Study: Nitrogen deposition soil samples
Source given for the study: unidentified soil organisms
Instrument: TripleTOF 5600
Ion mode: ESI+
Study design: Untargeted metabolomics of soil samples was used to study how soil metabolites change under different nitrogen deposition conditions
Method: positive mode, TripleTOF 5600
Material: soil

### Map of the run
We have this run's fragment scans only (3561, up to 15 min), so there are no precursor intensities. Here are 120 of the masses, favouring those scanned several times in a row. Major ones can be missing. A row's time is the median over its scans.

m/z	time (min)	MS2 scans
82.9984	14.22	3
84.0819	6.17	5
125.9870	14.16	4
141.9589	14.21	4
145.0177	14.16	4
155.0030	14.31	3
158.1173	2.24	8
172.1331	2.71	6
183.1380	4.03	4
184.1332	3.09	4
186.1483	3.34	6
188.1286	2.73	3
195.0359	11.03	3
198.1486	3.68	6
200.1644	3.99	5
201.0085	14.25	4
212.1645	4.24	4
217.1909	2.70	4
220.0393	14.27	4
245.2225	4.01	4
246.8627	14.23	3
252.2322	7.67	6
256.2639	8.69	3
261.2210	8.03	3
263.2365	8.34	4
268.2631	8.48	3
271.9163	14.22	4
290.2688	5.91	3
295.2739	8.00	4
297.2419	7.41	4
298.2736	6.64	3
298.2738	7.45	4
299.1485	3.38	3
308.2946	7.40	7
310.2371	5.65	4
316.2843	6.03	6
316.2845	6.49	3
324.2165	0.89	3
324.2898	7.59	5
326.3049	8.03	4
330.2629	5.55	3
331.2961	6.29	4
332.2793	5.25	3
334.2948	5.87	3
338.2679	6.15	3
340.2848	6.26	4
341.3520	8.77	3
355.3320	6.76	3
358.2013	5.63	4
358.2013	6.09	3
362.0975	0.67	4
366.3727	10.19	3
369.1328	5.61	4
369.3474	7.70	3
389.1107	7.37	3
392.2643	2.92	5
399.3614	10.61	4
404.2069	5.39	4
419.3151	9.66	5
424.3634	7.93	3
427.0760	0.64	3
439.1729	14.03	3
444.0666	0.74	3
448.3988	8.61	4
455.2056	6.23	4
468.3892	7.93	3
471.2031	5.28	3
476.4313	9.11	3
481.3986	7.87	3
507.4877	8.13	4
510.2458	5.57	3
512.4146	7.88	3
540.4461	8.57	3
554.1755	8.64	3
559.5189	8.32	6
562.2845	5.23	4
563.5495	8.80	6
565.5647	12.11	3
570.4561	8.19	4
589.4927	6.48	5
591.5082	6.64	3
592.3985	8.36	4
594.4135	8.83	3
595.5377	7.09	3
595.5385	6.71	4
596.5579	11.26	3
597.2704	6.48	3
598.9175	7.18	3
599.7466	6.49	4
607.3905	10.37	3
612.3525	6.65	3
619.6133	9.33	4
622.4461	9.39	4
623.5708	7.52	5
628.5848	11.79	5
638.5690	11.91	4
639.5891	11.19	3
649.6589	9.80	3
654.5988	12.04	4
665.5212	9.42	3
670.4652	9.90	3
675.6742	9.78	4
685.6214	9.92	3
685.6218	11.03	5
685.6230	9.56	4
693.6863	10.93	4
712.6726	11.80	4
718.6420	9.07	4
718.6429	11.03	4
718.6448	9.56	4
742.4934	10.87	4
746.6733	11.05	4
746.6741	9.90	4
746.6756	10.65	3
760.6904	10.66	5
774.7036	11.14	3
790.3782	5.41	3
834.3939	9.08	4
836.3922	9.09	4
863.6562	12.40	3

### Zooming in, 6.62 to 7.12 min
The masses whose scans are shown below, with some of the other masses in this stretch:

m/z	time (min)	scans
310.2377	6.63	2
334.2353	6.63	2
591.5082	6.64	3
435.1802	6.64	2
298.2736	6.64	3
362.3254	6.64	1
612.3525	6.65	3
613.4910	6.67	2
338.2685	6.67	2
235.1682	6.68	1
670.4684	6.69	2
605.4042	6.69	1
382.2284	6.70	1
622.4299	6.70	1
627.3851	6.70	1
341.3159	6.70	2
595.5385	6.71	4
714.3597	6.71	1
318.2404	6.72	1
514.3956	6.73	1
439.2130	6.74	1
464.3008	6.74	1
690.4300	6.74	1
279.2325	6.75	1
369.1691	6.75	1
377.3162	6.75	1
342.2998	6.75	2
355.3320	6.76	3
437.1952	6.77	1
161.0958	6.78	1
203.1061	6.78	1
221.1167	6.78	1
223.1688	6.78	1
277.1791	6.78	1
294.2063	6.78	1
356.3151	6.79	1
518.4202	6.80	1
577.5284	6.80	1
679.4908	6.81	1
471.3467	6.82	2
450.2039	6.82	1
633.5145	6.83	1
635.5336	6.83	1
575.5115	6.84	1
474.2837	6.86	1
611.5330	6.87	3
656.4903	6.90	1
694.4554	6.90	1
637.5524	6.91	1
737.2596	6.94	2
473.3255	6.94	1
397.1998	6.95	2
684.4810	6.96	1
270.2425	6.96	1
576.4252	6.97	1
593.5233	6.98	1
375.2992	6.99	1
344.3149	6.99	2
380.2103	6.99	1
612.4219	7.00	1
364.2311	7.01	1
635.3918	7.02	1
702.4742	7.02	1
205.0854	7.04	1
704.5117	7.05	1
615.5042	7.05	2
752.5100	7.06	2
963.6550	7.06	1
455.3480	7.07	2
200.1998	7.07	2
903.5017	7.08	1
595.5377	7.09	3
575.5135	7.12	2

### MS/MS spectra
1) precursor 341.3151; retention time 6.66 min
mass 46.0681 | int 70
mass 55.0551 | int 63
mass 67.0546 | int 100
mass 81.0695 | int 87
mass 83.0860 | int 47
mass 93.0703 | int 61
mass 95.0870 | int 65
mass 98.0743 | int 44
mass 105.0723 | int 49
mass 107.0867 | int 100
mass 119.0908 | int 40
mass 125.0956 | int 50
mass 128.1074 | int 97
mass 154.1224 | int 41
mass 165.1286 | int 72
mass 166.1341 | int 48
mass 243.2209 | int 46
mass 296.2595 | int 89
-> Formula candidates: C20H41N2O2+, score 0.34. Mass differences fit C2H7N to 296.2595. By mass alone: 107.0867 C8H11+, 95.0870 C7H11+, 93.0703 C7H9+, 67.0546 C5H7+, 55.0551 C4H7+.

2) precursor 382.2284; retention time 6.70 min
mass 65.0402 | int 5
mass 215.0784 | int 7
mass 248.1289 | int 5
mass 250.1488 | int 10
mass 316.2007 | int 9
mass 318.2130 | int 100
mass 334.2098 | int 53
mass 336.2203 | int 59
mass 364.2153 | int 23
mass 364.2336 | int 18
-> Mass differences fit H2O to 364.2153, CH2O2 to 336.2203, CH2O2 + H2O to 318.2130. By mass alone: 65.0402 C5H5+.

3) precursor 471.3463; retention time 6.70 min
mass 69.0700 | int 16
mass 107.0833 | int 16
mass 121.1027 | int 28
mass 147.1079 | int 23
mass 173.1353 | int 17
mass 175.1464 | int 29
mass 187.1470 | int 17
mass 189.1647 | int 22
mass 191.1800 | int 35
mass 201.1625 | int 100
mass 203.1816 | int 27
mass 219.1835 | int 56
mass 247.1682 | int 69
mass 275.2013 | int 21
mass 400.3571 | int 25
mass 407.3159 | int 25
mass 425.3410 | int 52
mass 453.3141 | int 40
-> Fragment formulas: 425.3410 C29H45O2+, 247.1682 C16H23O2+, 201.1625 C15H21+, 191.1800 C14H23+. Ion formula C30H47O4+; adduct and structure open. Confidence 1.00. Likely class: Prenol lipids.

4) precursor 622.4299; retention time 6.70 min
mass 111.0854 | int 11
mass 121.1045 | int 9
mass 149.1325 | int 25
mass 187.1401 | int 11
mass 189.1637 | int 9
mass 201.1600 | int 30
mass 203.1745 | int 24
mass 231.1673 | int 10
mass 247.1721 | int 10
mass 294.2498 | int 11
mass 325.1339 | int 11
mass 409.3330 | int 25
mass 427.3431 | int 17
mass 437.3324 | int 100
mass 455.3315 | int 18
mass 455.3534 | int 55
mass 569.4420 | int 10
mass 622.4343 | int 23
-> Assigned ions: 455.3534 C30H47O3+, 149.1325 C11H17+. Tentative composition C35H60NO8+. Confidence 0.58.
Candidates for C35H56O8 [M+NH4]+, with the chance of each:
  14% Cauloside A, CC1(C)CCC2(C(=O)O)CCC3(C)C(=CCC4C5(C)CCC(OC6OCC(O)C(O)C6O)C(C)(CO)C5CCC43C)C2C1
  3% CC1CCC2(C(=O)O)CCC3(C)C(=CCC4C5(C)CCC(O)C(C)(COC6OCC(O)C(O)C6O)C5CCC43C)C2C1C
  83% not listed

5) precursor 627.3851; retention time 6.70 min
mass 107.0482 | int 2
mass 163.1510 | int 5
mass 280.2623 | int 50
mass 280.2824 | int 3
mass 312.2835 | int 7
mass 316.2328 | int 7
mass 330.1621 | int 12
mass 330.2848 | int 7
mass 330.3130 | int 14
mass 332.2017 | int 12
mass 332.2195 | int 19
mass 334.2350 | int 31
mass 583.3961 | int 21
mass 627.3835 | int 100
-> Tentative composition C35H56NaO8+. Another ion of the same compound would help confirm this. Confidence 0.71.

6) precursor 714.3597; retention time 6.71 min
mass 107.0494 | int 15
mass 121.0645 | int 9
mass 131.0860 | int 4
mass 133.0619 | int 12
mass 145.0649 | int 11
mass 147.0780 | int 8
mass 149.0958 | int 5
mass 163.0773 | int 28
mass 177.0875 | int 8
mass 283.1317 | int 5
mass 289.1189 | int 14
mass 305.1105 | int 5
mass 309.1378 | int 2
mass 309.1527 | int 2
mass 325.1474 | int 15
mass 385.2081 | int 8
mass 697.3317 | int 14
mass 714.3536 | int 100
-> Mass differences fit NH3 to 697.3317. By mass alone: 131.0860 C10H11+.

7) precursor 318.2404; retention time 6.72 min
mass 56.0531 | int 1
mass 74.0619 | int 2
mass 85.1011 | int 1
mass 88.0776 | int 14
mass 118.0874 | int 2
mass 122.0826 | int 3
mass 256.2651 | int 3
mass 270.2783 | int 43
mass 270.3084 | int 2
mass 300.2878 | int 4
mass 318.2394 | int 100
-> Ion formula C18H33NNaO2+; adduct and structure open. Another ion of the same compound would help confirm this.

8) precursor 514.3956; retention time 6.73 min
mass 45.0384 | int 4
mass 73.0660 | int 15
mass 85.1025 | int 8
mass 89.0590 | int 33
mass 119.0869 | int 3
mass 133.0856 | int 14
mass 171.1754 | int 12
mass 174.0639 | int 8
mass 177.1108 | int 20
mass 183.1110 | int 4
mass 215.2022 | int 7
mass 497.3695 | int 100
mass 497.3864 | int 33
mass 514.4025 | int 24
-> Peaks explained: 497.3695 C25H53O9+, 177.1108 C8H17O4+, 89.0590 C4H9O2+, 73.0660 C4H9O+. [M+NH4]+ of C25H52O9; a weak lead is CCCCCCCCCOCCOCCOCCOCCOCCOCCOCCOCCO or something close to it. Confidence 0.51.
Candidates for C25H52O9 [M+NH4]+, with the chance of each:
  46% CCCCCCCCCOCCOCCOCCOCCOCCOCCOCCOCCO
  54% not listed

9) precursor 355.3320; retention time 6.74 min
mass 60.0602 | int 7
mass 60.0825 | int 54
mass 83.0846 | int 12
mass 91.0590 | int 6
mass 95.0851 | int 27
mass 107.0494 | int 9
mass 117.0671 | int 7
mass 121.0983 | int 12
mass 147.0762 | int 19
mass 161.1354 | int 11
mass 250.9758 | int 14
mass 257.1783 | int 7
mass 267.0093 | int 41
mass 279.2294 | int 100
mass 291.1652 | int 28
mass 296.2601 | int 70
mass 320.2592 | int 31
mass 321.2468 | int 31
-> Tentative composition C21H43N2O2+. This scan alone may not settle the call. Much of the strong signal is not assigned to this ion.

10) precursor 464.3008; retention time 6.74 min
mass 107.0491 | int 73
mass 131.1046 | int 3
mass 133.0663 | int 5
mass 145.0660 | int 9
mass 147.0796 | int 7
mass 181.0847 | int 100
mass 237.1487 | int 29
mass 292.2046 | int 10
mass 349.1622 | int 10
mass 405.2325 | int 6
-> Assigned product ions: 237.1487 C14H21O3+, 181.0847 C10H13O3+, 107.0491 C7H7O+. Ion formula C26H42NO6+; adduct and structure open. Confidence 0.99.

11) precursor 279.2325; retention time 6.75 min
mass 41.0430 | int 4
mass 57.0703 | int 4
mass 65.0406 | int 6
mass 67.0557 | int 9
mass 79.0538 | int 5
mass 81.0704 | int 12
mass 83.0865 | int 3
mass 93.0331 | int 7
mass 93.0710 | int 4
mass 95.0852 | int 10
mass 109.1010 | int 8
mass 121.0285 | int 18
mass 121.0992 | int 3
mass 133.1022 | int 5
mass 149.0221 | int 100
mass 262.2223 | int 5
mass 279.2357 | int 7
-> Assigned ions: 95.0852 C7H11+, 81.0704 C6H9+. Ion formula C18H31O2+; adduct and structure open. Much of the strong signal is not assigned to this ion.

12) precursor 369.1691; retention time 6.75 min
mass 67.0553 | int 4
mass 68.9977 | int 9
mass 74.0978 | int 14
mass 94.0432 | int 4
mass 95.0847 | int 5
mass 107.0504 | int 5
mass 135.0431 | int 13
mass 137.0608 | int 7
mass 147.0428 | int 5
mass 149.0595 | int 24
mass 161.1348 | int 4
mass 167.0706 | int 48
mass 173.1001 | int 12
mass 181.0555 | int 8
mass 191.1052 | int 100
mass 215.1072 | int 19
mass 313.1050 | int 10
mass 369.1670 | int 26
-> Fragment formulas: 313.1050 C18H17O5+, 215.1072 C14H15O2+, 191.1052 C12H15O2+, 167.0706 C9H11O3+, 149.0595 C9H9O2+, 135.0431 C8H7O2+. Tentative composition C22H25O5+. Confidence 0.51.

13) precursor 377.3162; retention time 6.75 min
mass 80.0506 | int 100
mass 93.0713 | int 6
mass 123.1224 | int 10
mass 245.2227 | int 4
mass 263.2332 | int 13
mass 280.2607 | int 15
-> Ion formula C23H41N2O2+; adduct and structure open. This scan alone may not settle the call. Confidence 0.93.

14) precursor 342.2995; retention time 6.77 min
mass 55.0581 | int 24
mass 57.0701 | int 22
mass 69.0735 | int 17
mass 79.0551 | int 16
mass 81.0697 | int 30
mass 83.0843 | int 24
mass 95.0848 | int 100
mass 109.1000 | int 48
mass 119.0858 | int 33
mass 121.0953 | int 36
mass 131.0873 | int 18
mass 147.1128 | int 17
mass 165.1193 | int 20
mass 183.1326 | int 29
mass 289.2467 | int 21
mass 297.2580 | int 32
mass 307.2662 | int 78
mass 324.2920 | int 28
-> Assigned ions: 307.2662 C20H35O2+, 95.0848 C7H11+. Ion formula C20H40NO3+; adduct and structure open. Confidence 1.00.

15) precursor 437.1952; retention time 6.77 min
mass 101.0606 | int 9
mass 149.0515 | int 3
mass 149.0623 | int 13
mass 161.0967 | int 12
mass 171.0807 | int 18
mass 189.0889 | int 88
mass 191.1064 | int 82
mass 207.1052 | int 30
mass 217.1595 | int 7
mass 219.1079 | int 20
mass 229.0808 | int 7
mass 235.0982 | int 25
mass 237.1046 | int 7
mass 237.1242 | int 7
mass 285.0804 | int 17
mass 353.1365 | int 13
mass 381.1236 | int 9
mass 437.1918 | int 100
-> Formula candidates: C18H33N2O8S+, score 0.09.

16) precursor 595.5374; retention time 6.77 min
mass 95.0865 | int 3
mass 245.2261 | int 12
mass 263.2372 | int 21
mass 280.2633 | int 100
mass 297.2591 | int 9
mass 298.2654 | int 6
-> Fragments: 280.2633 C18H34NO+, 263.2372 C18H31O+, 245.2261 C18H29+. Tentative composition C36H71N2O4+. Confidence 0.65.

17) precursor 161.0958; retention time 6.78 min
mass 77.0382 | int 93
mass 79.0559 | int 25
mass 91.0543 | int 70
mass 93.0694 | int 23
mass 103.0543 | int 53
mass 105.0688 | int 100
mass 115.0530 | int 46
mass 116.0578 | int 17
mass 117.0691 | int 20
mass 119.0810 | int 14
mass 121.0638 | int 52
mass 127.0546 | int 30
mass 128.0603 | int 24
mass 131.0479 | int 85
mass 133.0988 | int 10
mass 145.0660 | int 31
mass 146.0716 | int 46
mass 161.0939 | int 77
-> Formula candidates: C11H13O+, score 0.93. Under C11H13O+: peaks explained: 131.0479 C9H7O+, 105.0688 C8H9+, 77.0382 C6H5+. Mass differences fit C2H6O to 115.0530.

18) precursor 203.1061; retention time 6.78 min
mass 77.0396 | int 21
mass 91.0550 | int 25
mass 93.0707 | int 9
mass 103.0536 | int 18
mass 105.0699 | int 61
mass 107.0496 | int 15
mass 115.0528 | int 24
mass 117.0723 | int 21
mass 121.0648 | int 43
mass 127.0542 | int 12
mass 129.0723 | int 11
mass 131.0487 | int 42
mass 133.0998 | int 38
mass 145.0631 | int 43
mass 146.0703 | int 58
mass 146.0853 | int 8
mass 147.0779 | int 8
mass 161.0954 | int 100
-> Assigned ions: 161.0954 C11H13O+, 145.0631 C10H9O+, 121.0648 C8H9O+, 105.0699 C8H9+. Ion formula C13H15O2+; adduct and structure open. Confidence 1.00.

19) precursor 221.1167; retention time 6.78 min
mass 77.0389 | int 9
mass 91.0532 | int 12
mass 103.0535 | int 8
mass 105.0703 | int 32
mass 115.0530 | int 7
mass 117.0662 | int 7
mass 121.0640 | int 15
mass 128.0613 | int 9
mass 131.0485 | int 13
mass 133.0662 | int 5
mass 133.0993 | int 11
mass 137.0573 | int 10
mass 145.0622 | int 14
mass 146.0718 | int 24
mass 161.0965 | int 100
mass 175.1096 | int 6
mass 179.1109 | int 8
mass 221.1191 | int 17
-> Fragments: 161.0965 C11H13O+, 131.0485 C9H7O+, 121.0640 C8H9O+, 105.0703 C8H9+, 91.0532 C7H7+, 77.0389 C6H5+. Ion formula C13H17O3+; adduct and structure open. Confidence 1.00.

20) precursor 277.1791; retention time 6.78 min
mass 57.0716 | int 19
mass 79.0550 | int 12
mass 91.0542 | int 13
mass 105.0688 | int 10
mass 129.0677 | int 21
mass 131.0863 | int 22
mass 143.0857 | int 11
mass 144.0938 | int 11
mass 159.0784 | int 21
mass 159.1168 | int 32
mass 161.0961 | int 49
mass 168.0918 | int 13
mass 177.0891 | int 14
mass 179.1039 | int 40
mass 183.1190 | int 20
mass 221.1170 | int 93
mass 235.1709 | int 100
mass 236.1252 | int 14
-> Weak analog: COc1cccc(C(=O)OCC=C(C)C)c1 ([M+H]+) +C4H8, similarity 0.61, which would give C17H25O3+. Formula candidates: C17H25O3+, score 0.64. Under C17H25O3+: fragment formulas: 235.1709 C15H23O2+, 221.1170 C13H17O3+, 161.0961 C11H13O+. Mass differences fit C4H8 to 221.1170.

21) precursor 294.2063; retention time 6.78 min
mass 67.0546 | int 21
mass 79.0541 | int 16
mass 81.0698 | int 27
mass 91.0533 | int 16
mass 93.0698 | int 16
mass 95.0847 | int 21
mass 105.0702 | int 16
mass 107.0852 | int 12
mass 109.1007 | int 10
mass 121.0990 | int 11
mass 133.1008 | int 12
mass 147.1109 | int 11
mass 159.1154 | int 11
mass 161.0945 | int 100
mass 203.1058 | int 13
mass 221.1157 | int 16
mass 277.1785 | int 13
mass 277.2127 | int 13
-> Tentative composition C17H28NO3+. This scan alone may not settle the call. Confidence 0.75.

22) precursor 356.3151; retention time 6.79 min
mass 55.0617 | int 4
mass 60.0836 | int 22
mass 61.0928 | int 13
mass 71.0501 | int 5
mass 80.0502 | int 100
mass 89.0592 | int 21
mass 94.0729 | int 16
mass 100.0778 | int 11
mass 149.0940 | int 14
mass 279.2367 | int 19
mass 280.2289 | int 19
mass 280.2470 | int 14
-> Formula candidates: C21H42NO3+, score 0.33. By mass alone: 89.0592 C4H9O2+, 80.0502 C5H6N+.

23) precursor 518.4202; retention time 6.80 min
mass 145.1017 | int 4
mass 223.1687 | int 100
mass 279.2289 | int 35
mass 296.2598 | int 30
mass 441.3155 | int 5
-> Formula candidates: C32H56NO4+, score 0.78; C29H60NO4S+, score 0.10. Under C32H56NO4+: fragments: 279.2289 C18H31O2+, 223.1687 C14H23O2+.

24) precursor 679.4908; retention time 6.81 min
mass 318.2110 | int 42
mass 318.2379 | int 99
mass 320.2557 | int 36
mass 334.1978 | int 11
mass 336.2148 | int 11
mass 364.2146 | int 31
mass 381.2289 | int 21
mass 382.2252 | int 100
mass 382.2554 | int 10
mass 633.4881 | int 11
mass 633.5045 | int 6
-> Formula candidates: C38H67N2O8+, score 0.15. Mass differences fit CH2O2 to 633.4881.

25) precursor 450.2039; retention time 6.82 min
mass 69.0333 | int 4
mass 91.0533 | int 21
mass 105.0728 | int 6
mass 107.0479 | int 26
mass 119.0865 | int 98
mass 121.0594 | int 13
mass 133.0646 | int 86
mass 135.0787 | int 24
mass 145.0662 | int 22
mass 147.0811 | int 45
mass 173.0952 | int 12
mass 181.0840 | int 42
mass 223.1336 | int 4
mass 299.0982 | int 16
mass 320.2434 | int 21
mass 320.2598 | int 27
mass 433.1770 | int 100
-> Formula candidates: C22H32N3O5S+, score 0.38. Mass differences fit NH3 to 433.1770.

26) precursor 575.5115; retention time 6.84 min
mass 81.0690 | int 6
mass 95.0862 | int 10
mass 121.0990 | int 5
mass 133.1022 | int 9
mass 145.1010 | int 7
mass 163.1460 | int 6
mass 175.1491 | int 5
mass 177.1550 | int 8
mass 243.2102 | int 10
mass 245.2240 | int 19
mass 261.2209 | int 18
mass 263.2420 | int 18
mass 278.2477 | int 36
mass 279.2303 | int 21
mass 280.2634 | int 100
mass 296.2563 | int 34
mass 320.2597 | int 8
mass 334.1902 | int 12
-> Formula candidates: C36H67N2O3+, score 0.19. By mass alone: 95.0862 C7H11+.

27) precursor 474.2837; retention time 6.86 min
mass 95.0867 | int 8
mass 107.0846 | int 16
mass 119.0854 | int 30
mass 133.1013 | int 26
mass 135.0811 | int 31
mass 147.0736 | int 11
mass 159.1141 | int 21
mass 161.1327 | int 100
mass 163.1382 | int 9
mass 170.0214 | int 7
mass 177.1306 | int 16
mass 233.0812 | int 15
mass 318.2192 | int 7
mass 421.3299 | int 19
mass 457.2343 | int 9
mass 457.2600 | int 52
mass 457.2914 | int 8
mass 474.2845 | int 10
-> Tentative composition C27H40NO6+. Another ion of the same compound would help confirm this. Confidence 0.66.

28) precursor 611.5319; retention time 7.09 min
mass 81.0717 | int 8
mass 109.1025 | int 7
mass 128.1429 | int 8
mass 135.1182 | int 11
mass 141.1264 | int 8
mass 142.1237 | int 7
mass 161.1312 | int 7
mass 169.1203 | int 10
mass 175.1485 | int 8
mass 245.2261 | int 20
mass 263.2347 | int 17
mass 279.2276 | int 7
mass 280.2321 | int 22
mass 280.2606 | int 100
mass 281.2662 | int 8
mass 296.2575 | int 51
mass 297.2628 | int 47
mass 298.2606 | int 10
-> By mass alone: 135.1182 C10H15+, 128.1429 C8H18N+, 109.1025 C8H13+.

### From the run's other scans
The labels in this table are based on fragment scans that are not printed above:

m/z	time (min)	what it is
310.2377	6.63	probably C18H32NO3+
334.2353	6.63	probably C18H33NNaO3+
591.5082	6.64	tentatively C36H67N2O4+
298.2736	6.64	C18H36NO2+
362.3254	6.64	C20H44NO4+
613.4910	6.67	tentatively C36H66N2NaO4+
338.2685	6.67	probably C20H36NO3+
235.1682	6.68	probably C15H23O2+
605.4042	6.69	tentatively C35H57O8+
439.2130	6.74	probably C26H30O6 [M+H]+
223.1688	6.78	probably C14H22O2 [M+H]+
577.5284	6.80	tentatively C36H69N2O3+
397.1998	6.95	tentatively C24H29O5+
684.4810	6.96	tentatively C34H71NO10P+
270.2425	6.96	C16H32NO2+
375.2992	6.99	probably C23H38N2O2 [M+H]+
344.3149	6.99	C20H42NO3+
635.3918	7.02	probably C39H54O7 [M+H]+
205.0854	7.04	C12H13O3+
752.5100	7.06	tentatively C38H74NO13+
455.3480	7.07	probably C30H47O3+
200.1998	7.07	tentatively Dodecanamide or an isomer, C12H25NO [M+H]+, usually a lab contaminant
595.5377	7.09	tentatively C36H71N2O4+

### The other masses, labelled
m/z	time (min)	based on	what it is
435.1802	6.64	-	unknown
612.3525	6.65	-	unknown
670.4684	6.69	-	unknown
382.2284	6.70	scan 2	unknown
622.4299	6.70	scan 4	tentatively C35H60NO8+
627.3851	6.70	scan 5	tentatively C35H56NaO8+
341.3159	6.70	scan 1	unknown
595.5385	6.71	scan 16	tentatively C36H71N2O4+
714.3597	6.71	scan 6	unknown
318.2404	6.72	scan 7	probably C18H33NNaO2+
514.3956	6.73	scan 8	tentatively CCCCCCCCCOCCOCCOCCOCCOCCOCCOCCOCCO or an isomer, C25H52O9 [M+NH4]+, usually a lab contaminant
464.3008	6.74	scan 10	C26H42NO6+
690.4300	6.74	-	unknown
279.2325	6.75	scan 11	probably C18H31O2+ (the spectrum may be mixed)
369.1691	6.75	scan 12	tentatively C22H25O5+
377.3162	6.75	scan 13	probably C23H41N2O2+
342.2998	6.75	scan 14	C20H40NO3+
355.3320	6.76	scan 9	tentatively C21H43N2O2+ (the spectrum may be mixed)
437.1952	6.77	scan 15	unknown
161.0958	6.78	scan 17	unknown
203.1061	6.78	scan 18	C13H15O2+
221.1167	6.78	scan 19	C13H17O3+
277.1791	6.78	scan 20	unknown
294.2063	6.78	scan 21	tentatively C17H28NO3+
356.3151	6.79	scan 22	unknown
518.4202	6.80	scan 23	unknown
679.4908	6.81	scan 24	unknown
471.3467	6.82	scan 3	C30H47O4+
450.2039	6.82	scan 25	unknown
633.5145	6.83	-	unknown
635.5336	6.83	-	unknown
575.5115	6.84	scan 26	unknown
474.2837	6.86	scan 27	tentatively C27H40NO6+
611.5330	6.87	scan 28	unknown
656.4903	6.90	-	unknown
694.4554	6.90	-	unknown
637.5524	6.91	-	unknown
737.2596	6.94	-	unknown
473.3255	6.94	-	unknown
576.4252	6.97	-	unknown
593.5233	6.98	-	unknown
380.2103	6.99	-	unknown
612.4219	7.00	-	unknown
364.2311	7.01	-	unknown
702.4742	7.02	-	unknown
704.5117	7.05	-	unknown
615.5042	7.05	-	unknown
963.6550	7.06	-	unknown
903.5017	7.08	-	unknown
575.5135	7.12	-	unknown